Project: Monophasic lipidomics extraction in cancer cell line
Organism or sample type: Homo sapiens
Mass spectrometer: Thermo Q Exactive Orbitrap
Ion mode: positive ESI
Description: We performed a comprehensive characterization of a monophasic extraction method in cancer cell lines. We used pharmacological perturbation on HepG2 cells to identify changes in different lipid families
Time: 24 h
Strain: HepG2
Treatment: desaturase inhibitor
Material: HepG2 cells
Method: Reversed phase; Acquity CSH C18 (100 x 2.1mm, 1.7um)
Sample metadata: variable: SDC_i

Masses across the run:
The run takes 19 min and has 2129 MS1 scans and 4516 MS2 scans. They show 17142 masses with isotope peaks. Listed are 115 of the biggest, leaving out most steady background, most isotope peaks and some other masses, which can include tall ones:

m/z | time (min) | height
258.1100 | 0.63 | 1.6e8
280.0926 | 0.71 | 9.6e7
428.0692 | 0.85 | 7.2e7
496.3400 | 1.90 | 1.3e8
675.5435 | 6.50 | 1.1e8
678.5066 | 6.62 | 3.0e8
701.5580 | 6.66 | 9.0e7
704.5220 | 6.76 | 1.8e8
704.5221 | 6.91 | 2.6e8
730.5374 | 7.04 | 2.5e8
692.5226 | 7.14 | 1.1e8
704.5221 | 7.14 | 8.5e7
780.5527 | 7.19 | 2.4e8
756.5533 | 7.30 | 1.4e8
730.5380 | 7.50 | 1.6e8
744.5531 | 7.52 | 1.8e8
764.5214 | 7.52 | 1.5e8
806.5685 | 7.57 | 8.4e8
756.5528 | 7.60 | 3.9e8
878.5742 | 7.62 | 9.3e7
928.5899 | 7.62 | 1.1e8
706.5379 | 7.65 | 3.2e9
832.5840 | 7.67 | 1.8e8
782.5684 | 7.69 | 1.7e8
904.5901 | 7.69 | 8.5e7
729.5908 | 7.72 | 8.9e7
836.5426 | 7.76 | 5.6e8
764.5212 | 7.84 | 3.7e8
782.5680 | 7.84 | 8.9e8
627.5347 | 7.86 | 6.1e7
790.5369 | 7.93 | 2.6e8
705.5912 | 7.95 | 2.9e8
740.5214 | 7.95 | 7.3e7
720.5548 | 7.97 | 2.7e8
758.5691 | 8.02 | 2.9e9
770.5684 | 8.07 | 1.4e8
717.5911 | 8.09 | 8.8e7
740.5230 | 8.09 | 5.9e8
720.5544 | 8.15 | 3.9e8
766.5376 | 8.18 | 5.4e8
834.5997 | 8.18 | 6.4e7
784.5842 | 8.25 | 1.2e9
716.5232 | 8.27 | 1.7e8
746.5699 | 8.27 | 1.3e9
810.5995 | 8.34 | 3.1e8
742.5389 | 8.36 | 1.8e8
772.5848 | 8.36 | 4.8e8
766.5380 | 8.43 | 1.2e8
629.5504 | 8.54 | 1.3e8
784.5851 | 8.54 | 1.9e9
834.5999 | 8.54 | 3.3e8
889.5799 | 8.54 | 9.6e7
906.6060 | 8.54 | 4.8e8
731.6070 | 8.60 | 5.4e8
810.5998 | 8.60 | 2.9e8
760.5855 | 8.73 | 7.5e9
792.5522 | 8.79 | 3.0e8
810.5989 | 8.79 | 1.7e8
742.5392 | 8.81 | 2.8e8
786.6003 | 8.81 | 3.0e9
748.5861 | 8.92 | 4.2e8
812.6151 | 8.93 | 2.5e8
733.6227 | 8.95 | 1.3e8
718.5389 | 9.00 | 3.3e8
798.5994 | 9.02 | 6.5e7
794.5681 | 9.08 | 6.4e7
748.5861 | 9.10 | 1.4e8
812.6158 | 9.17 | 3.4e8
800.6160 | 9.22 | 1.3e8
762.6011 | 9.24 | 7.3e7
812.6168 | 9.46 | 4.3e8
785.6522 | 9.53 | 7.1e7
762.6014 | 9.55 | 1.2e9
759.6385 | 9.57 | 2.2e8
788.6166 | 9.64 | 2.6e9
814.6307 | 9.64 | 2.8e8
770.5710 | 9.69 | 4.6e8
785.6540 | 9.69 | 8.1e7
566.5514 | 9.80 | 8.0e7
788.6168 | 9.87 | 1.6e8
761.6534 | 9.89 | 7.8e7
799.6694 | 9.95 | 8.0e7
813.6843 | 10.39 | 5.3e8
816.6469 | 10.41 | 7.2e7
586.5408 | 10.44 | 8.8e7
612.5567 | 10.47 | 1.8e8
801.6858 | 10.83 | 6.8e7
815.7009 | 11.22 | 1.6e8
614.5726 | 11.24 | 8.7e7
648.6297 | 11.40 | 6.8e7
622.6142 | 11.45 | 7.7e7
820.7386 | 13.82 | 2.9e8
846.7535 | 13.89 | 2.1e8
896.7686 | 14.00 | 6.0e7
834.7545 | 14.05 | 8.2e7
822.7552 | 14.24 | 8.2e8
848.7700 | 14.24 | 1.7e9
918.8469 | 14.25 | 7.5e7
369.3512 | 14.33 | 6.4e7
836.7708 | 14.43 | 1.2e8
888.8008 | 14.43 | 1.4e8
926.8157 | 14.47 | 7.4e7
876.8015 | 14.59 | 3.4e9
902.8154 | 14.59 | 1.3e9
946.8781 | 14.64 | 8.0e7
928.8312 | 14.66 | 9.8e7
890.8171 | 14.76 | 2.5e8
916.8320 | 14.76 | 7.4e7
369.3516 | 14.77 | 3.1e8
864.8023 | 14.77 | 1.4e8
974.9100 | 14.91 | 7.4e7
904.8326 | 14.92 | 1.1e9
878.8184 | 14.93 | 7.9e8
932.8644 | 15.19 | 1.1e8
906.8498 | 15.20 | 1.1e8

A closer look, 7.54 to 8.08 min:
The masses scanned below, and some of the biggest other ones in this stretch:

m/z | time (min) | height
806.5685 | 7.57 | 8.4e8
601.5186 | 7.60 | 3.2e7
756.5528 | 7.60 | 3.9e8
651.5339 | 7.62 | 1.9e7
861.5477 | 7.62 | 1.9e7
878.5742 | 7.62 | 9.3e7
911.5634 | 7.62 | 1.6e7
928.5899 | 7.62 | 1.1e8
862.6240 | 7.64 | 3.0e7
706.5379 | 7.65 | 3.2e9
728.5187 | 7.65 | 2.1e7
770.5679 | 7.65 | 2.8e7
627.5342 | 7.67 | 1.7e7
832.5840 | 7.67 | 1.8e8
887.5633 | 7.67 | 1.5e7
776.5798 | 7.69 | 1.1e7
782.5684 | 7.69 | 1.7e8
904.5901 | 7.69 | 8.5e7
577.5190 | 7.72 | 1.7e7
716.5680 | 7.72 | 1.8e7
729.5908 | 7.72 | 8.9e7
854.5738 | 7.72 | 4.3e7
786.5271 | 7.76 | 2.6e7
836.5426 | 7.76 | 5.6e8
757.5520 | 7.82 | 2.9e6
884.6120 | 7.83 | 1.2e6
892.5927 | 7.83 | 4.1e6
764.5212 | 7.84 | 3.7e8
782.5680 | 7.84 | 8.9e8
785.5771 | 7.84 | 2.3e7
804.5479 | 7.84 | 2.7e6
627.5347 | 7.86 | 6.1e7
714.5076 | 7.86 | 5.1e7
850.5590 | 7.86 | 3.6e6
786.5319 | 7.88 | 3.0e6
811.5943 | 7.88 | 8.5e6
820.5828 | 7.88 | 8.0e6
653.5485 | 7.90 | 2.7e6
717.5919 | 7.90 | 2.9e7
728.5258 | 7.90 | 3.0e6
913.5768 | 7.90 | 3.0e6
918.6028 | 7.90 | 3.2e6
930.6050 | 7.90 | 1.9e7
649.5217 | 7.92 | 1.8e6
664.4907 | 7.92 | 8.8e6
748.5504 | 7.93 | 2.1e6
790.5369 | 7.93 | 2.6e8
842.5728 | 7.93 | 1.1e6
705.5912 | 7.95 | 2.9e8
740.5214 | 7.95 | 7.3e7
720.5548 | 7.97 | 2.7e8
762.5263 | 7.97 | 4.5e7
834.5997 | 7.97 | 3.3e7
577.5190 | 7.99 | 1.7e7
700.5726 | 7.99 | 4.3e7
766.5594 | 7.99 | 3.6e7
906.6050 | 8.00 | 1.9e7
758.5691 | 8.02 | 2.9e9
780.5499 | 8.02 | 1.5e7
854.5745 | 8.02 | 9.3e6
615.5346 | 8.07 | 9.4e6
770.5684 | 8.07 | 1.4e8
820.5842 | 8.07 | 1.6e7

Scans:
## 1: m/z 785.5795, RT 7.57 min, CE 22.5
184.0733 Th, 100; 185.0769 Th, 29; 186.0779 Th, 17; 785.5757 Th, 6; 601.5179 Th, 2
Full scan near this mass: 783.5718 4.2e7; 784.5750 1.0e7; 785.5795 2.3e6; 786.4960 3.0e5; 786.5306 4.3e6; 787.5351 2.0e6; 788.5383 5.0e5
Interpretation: Tentative composition C43H82N2O8P+. Another ion of the same compound would help confirm this. Confidence 0.83.
Fragment ions:
  184.0733: C5H15NO4P+
  785.5757: C43H82N2O8P+ precursor

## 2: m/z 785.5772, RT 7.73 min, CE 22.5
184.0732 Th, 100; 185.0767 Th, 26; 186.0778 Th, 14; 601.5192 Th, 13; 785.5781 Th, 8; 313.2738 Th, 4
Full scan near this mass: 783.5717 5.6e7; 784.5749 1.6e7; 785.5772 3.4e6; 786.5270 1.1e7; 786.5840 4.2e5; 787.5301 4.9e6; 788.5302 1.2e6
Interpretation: Tentative composition C41H83N2NaO8P+. Another ion of the same compound would help confirm this. Confidence 0.89.

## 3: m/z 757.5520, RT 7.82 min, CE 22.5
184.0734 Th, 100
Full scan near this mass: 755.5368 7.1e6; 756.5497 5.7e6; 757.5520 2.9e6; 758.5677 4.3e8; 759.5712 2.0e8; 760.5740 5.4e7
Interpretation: Tentative composition C41H78N2O8P+. Another ion of the same compound would help confirm this. Confidence 0.78.
Fragment ions:
  184.0734: C5H15NO4P+

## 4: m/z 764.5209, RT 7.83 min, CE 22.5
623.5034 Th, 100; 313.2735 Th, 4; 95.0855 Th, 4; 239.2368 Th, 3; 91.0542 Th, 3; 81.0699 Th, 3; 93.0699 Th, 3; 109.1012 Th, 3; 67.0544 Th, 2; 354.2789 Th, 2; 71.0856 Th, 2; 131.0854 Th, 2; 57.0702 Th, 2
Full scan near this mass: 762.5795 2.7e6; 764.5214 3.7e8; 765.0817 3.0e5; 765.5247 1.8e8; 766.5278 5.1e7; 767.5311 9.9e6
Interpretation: Level 3: PE 38:6 | C43H74NO8P | [M+H]+.
Fragment ions:
  623.5034: C41H67O4+

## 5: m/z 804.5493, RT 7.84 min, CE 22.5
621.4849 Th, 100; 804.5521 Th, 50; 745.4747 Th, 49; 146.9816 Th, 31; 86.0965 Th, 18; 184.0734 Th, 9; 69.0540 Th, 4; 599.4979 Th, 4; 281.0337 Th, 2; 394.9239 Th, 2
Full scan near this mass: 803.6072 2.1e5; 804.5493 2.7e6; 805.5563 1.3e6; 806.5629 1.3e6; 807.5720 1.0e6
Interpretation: Likely formula C44H80NO8P ([M+Na]+, ion C44H80NNaO8P+). Confidence 0.93. Class: Glycerophospholipids.
Fragment ions:
  86.0965: C5H12N+
  146.9816: C2H5NaO4P+
  745.4747: C41H71NaO8P+
  804.5521: C44H80NNaO8P+ precursor

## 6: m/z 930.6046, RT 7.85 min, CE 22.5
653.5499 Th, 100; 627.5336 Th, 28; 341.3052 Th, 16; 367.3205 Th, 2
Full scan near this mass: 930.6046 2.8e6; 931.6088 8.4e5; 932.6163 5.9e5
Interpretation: PI 40:5, C49H85O13P, [M+NH4]+; phosphatidylinositol by its class-specific fragments.
Fragment ions:
  341.3052: C21H41O3+
  627.5336: C41H71O4+

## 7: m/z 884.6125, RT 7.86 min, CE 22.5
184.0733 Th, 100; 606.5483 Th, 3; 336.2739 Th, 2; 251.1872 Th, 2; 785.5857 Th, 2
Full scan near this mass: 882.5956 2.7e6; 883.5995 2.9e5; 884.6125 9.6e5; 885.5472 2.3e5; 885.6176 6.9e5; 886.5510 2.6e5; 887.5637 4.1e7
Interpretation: Level 3: PC 44:9 | C52H86NO8P | [M+H]+.
Fragment ions:
  184.0733: C5H15NO4P+

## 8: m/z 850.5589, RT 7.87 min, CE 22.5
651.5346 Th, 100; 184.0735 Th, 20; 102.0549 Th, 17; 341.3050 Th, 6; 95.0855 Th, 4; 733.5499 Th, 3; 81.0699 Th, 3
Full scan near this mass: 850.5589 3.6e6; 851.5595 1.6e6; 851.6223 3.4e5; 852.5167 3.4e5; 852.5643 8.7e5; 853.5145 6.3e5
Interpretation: Tentatively CCC=CCC=CCC=CCC=CCC=CCC=CCCC(=O)OC(COC(=O)CCCCCCCCCCCCCCCCC)COP(=O)(O)OCCNCC(=O)O or a related isomer (C47H80NO10P, [M+H]+). Confidence 0.64. Class: Glycerophospholipids.
Fragment ions:
  102.0549: C4H8NO2+
  184.0735: C5H15NO4P+
  341.3050: C21H41O3+

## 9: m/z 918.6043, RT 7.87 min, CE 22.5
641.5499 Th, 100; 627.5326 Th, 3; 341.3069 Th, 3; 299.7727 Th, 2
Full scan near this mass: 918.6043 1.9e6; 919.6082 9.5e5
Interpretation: Lipid: PI 39:4 (C48H85O13P, [M+NH4]+).
Fragment ions:
  641.5499: C42H73O4+

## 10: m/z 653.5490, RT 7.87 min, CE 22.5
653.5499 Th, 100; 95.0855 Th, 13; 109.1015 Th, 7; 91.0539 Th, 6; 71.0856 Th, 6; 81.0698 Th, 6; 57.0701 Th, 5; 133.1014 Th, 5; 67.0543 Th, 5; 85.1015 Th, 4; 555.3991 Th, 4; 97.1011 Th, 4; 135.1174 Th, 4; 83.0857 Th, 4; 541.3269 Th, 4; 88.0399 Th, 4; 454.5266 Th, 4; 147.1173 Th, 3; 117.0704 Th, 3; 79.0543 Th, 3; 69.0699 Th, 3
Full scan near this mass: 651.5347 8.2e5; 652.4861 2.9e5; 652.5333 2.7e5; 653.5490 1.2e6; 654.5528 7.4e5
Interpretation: Appears at about the same time as scan 6, whose fragments include this mass, so it may be a piece formed before the scan. Going by this scan only: Likely formula C43H74O5 ([M+H-H2O]+, ion C43H73O4+). Confidence 0.82. Class: Glycerolipids. This scan alone may not settle the call.
Fragment ions:
  57.0701: C4H9+
  67.0543: C5H7+
  69.0699: C5H9+
  71.0856: C5H11+
  79.0543: C6H7+
  81.0698: C6H9+
  83.0857: C6H11+
  85.1015: C6H13+
  91.0539: C7H7+
  95.0855: C7H11+
  97.1011: C7H13+
  109.1015: C8H13+
  117.0704: C9H9+
  133.1014: C10H13+
  135.1174: C10H15+
  147.1173: C11H15+
  653.5499: C43H73O4+ precursor

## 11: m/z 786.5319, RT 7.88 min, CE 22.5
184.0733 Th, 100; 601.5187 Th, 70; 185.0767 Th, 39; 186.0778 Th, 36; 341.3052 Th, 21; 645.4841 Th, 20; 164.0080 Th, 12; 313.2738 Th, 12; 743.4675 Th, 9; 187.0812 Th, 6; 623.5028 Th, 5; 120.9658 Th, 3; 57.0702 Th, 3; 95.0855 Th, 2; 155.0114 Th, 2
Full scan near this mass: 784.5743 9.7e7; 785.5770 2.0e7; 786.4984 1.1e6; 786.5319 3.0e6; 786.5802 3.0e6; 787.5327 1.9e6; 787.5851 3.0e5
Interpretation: [M+H]+ of PS 36:3, C42H76NO10P. Confidence 0.95.
Fragment ions:
  184.0733: C5H15NO4P+
  313.2738: C19H37O3+
  341.3052: C21H41O3+
  601.5187: C39H69O4+
  645.4841: C36H70O7P+

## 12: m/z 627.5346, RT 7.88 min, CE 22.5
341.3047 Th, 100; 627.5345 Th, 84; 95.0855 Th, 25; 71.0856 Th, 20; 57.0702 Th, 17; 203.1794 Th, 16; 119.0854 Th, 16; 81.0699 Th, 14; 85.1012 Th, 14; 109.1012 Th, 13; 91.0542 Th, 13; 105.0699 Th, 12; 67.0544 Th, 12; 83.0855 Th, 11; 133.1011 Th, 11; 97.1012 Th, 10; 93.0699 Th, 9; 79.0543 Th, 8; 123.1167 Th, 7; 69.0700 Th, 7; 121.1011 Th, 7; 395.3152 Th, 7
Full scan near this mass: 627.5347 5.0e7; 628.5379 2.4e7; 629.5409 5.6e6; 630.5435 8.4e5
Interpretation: Tentative composition C41H71O4+. Confidence 0.51.
Fragment ions:
  57.0702: C4H9+
  67.0544: C5H7+
  69.0700: C5H9+
  71.0856: C5H11+
  79.0543: C6H7+
  81.0699: C6H9+
  83.0855: C6H11+
  85.1012: C6H13+
  91.0542: C7H7+
  93.0699: C7H9+
  95.0855: C7H11+
  97.1012: C7H13+
  105.0699: C8H9+
  109.1012: C8H13+
  119.0854: C9H11+
  121.1011: C9H13+
  123.1167: C9H15+
  133.1011: C10H13+
  203.1794: C15H23+
  341.3047: C21H41O3+
  395.3152: C24H43O4+
  627.5345: C41H71O4+ precursor

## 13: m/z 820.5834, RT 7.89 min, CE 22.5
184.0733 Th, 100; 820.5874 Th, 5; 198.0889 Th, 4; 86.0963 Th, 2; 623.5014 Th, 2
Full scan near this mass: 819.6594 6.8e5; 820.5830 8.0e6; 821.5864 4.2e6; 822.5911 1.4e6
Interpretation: Tentative composition C47H83NO8P+. Confidence 0.57.
Fragment ions:
  184.0733: C5H15NO4P+
  198.0889: C6H17NO4P+
  820.5874: C47H83NO8P+ precursor

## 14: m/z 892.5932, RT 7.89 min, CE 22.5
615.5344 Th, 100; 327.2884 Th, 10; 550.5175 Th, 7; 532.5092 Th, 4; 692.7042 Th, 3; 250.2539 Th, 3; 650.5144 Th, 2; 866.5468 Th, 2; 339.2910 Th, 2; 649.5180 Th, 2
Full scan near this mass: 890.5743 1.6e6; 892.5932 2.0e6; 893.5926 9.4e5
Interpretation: Fragments are those of a phosphatidylinositol. Mass fits PI 37:3, C46H83O13P, as [M+NH4]+.
Fragment ions:
  327.2884: C20H39O3+
  532.5092: C35H66NO2+
  550.5175: C35H68NO3+
  615.5344: C40H71O4+

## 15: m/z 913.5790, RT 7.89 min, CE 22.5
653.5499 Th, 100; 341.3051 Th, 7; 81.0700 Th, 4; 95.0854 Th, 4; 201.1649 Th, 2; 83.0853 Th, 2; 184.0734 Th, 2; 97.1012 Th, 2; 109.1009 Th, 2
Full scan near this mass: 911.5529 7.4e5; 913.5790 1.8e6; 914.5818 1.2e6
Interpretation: Appears at about the same time as scan 6, and together they fit one molecule, C49H85O13P, as [M+NH4]+ there and [M+H]+ here. [M+H]+ of PI 40:5, C49H85O13P. Confidence 0.95.
Fragment ions:
  341.3051: C21H41O3+

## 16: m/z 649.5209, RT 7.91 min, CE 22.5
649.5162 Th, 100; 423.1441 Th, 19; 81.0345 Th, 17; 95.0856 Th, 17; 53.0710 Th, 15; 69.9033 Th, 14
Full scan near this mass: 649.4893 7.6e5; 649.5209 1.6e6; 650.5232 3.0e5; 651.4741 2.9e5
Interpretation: Tentative composition C41H70NaO4+. Another ion of the same compound would help confirm this.

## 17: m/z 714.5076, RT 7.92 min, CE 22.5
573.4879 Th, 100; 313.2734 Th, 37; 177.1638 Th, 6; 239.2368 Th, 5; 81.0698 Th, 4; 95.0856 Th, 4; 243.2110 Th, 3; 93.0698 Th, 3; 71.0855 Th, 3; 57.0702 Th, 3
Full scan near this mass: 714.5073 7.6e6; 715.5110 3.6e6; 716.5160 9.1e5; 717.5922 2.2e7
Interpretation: [M+H]+ of PE 34:3, C39H72NO8P (rule-based lipid annotation). Only the total of carbons and double bonds is known.
Fragment ions:
  177.1638: C13H21+
  239.2368: C16H31O+
  313.2734: C19H37O3+
  573.4879: C37H65O4+

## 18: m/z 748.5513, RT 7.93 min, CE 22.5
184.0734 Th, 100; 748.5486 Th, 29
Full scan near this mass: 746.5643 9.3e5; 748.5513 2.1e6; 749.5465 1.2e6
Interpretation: Tentative composition C40H79NO9P+. Confidence 0.72. Class: Glycerophospholipids.
Fragment ions:
  184.0734: C5H15NO4P+
  748.5486: C40H79NO9P+ precursor

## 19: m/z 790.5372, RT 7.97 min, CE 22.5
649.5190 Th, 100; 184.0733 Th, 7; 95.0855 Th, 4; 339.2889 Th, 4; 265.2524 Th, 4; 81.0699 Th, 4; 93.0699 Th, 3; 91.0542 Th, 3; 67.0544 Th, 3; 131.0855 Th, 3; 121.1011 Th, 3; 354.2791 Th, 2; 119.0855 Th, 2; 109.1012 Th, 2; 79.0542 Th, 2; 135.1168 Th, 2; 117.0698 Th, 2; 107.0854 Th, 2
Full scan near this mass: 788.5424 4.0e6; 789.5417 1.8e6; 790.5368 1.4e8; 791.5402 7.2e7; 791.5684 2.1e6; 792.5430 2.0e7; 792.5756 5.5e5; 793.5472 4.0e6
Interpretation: Ion formula C45H77NO8P+; adduct and structure open. Confidence 1.00. Class: Glycerophospholipids.
Fragment ions:
  95.0855: C7H11+
  184.0733: C5H15NO4P+
  265.2524: C18H33O+
  339.2889: C21H39O3+
  649.5190: C43H69O4+

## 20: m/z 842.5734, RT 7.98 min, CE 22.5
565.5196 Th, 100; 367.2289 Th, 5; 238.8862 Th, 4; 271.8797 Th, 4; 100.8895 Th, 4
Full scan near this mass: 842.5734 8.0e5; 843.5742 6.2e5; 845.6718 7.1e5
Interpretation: PI 33:0, C42H81O13P, [M+NH4]+; phosphatidylinositol by its class-specific fragments.
Fragment ions:
  565.5196: C36H69O4+

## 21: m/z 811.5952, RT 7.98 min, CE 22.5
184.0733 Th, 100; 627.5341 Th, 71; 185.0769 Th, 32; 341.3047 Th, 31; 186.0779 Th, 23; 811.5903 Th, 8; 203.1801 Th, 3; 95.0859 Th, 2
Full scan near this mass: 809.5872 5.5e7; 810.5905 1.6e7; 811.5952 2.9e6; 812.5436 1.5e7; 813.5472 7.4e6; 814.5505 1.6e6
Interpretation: Tentative composition C45H84N2O8P+. Another ion of the same compound would help confirm this. Confidence 0.74.
Fragment ions:
  184.0733: C5H15NO4P+
  341.3047: C21H41O3+
  811.5903: C45H84N2O8P+ precursor

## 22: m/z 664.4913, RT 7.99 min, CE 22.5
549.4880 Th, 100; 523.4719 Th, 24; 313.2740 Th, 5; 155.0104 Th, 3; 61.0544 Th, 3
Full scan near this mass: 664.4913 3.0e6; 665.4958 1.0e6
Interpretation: [M+H]+ of PE 30:0, C35H70NO8P. Confidence 0.94.
Fragment ions:
  313.2740: C19H37O3+
  523.4719: C33H63O4+

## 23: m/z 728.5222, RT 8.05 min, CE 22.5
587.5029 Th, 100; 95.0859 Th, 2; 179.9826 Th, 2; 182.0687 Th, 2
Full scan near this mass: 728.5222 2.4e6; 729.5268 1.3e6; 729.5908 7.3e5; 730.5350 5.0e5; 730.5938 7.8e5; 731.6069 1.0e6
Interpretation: Ion formula C40H75NO8P+; adduct and structure open. Confidence 0.99. Class: Glycerophospholipids.
Fragment ions:
  587.5029: C38H67O4+

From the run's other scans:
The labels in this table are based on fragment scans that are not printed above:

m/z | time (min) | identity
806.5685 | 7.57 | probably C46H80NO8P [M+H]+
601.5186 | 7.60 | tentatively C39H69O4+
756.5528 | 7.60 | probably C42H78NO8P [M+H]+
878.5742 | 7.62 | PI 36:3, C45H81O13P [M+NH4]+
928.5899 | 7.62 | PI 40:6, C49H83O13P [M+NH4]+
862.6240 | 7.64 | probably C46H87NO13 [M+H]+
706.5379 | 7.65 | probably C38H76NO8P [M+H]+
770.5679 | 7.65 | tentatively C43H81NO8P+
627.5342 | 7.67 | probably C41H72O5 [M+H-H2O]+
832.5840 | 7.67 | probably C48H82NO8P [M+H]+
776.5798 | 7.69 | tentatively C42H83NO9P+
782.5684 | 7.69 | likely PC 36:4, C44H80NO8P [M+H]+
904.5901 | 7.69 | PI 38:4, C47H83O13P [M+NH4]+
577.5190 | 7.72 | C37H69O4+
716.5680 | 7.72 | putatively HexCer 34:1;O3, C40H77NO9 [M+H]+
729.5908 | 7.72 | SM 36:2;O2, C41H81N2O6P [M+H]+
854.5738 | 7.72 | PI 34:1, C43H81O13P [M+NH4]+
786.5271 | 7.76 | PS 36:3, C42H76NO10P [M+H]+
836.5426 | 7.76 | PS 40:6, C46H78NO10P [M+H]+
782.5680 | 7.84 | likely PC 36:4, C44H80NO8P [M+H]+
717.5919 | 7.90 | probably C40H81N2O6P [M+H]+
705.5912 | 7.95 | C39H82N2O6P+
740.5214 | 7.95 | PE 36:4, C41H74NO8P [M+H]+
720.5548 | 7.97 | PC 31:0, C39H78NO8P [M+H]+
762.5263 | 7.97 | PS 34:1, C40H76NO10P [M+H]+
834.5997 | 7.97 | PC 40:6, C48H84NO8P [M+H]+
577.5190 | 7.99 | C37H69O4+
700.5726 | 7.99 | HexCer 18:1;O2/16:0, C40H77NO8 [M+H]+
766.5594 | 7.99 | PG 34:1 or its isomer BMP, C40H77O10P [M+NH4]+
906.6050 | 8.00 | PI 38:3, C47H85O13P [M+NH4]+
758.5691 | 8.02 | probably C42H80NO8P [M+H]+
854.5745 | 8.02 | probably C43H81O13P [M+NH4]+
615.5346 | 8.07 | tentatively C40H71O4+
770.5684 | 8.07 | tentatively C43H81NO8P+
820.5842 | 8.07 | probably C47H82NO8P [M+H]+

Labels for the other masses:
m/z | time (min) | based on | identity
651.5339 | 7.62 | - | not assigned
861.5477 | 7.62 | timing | probably [M+H]+ of the molecule that gives 878.5742 (PI 36:3)
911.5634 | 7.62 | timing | probably [M+H]+ of the molecule that gives 928.5899 (PI 40:6)
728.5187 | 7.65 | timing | probably [M+Na]+ of the molecule that gives 706.5379 (C38H76NO8P)
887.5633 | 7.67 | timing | probably [M+H]+ of the molecule that gives 904.5901 (PI 38:4)
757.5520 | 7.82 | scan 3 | tentatively C41H78N2O8P+
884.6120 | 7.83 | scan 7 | PC 44:9, C52H86NO8P [M+H]+
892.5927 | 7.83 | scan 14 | PI 37:3, C46H83O13P [M+NH4]+
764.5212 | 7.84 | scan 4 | PE 38:6, C43H74NO8P [M+H]+
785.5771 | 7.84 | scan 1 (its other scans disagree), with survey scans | probably an isotope peak of 782.5680, and not the ion that its scan alone suggests
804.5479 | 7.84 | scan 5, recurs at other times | probably C44H80NO8P [M+Na]+ (perhaps background, or a peak's tail)
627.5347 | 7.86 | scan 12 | tentatively C41H71O4+
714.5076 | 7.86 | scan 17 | PE 34:3, C39H72NO8P [M+H]+
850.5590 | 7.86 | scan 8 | tentatively CCC=CCC=CCC=CCC=CCC=CCC=CCCC(=O)OC(COC(=O)CCCCCCCCCCCCCCCCC)COP(=O)(O)OCCNCC(=O)O or an isomer, C47H80NO10P [M+H]+
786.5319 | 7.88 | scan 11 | PS 36:3, C42H76NO10P [M+H]+
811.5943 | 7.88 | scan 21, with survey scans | probably an isotope peak of 808.5838, and not the ion that its scan alone suggests
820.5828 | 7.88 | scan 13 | tentatively C47H83NO8P+
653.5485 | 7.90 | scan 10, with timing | C43H73O4+, probably an in-source fragment of the molecule that gives 930.6050 (PI 40:5)
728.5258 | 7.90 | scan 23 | C40H75NO8P+
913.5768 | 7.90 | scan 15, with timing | probably [M+H]+ of the molecule that gives 930.6050 (PI 40:5)
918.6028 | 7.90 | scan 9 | PI 39:4, C48H85O13P [M+NH4]+
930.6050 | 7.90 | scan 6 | PI 40:5, C49H85O13P [M+NH4]+
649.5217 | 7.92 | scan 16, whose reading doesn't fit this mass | not assigned
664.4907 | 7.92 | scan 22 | PE 30:0, C35H70NO8P [M+H]+
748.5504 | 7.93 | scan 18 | tentatively C40H79NO9P+
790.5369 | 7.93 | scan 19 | C45H77NO8P+
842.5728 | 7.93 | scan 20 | PI 33:0, C42H81O13P [M+NH4]+
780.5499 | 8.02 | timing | probably [M+Na]+ of the molecule that gives 758.5691 (C42H80NO8P)

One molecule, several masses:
- At 7.62 min, 2 masses probably come from one molecule, PI 40:6 (C49H83O13P): 928.5899 [M+NH4]+ and 911.5634 [M+H]+.
- At 7.62 min, 2 masses probably come from one molecule, PI 36:3 (C45H81O13P): 878.5742 [M+NH4]+ and 861.5477 [M+H]+.
- At 7.65 min, 2 masses probably come from one molecule, C38H76NO8P: 706.5379 [M+H]+ and 728.5187 [M+Na]+.
- At 7.69 min, 2 masses probably come from one molecule, PI 38:4 (C47H83O13P): 904.5901 [M+NH4]+ and 887.5633 [M+H]+.
- At 7.90 min, 3 masses probably come from one molecule, PI 40:5 (C49H85O13P): 930.6050 [M+NH4]+, 913.5768 [M+H]+ and 653.5485 fragment.
- At 8.02 min, 2 masses probably come from one molecule, C42H80NO8P: 758.5691 [M+H]+ and 780.5499 [M+Na]+.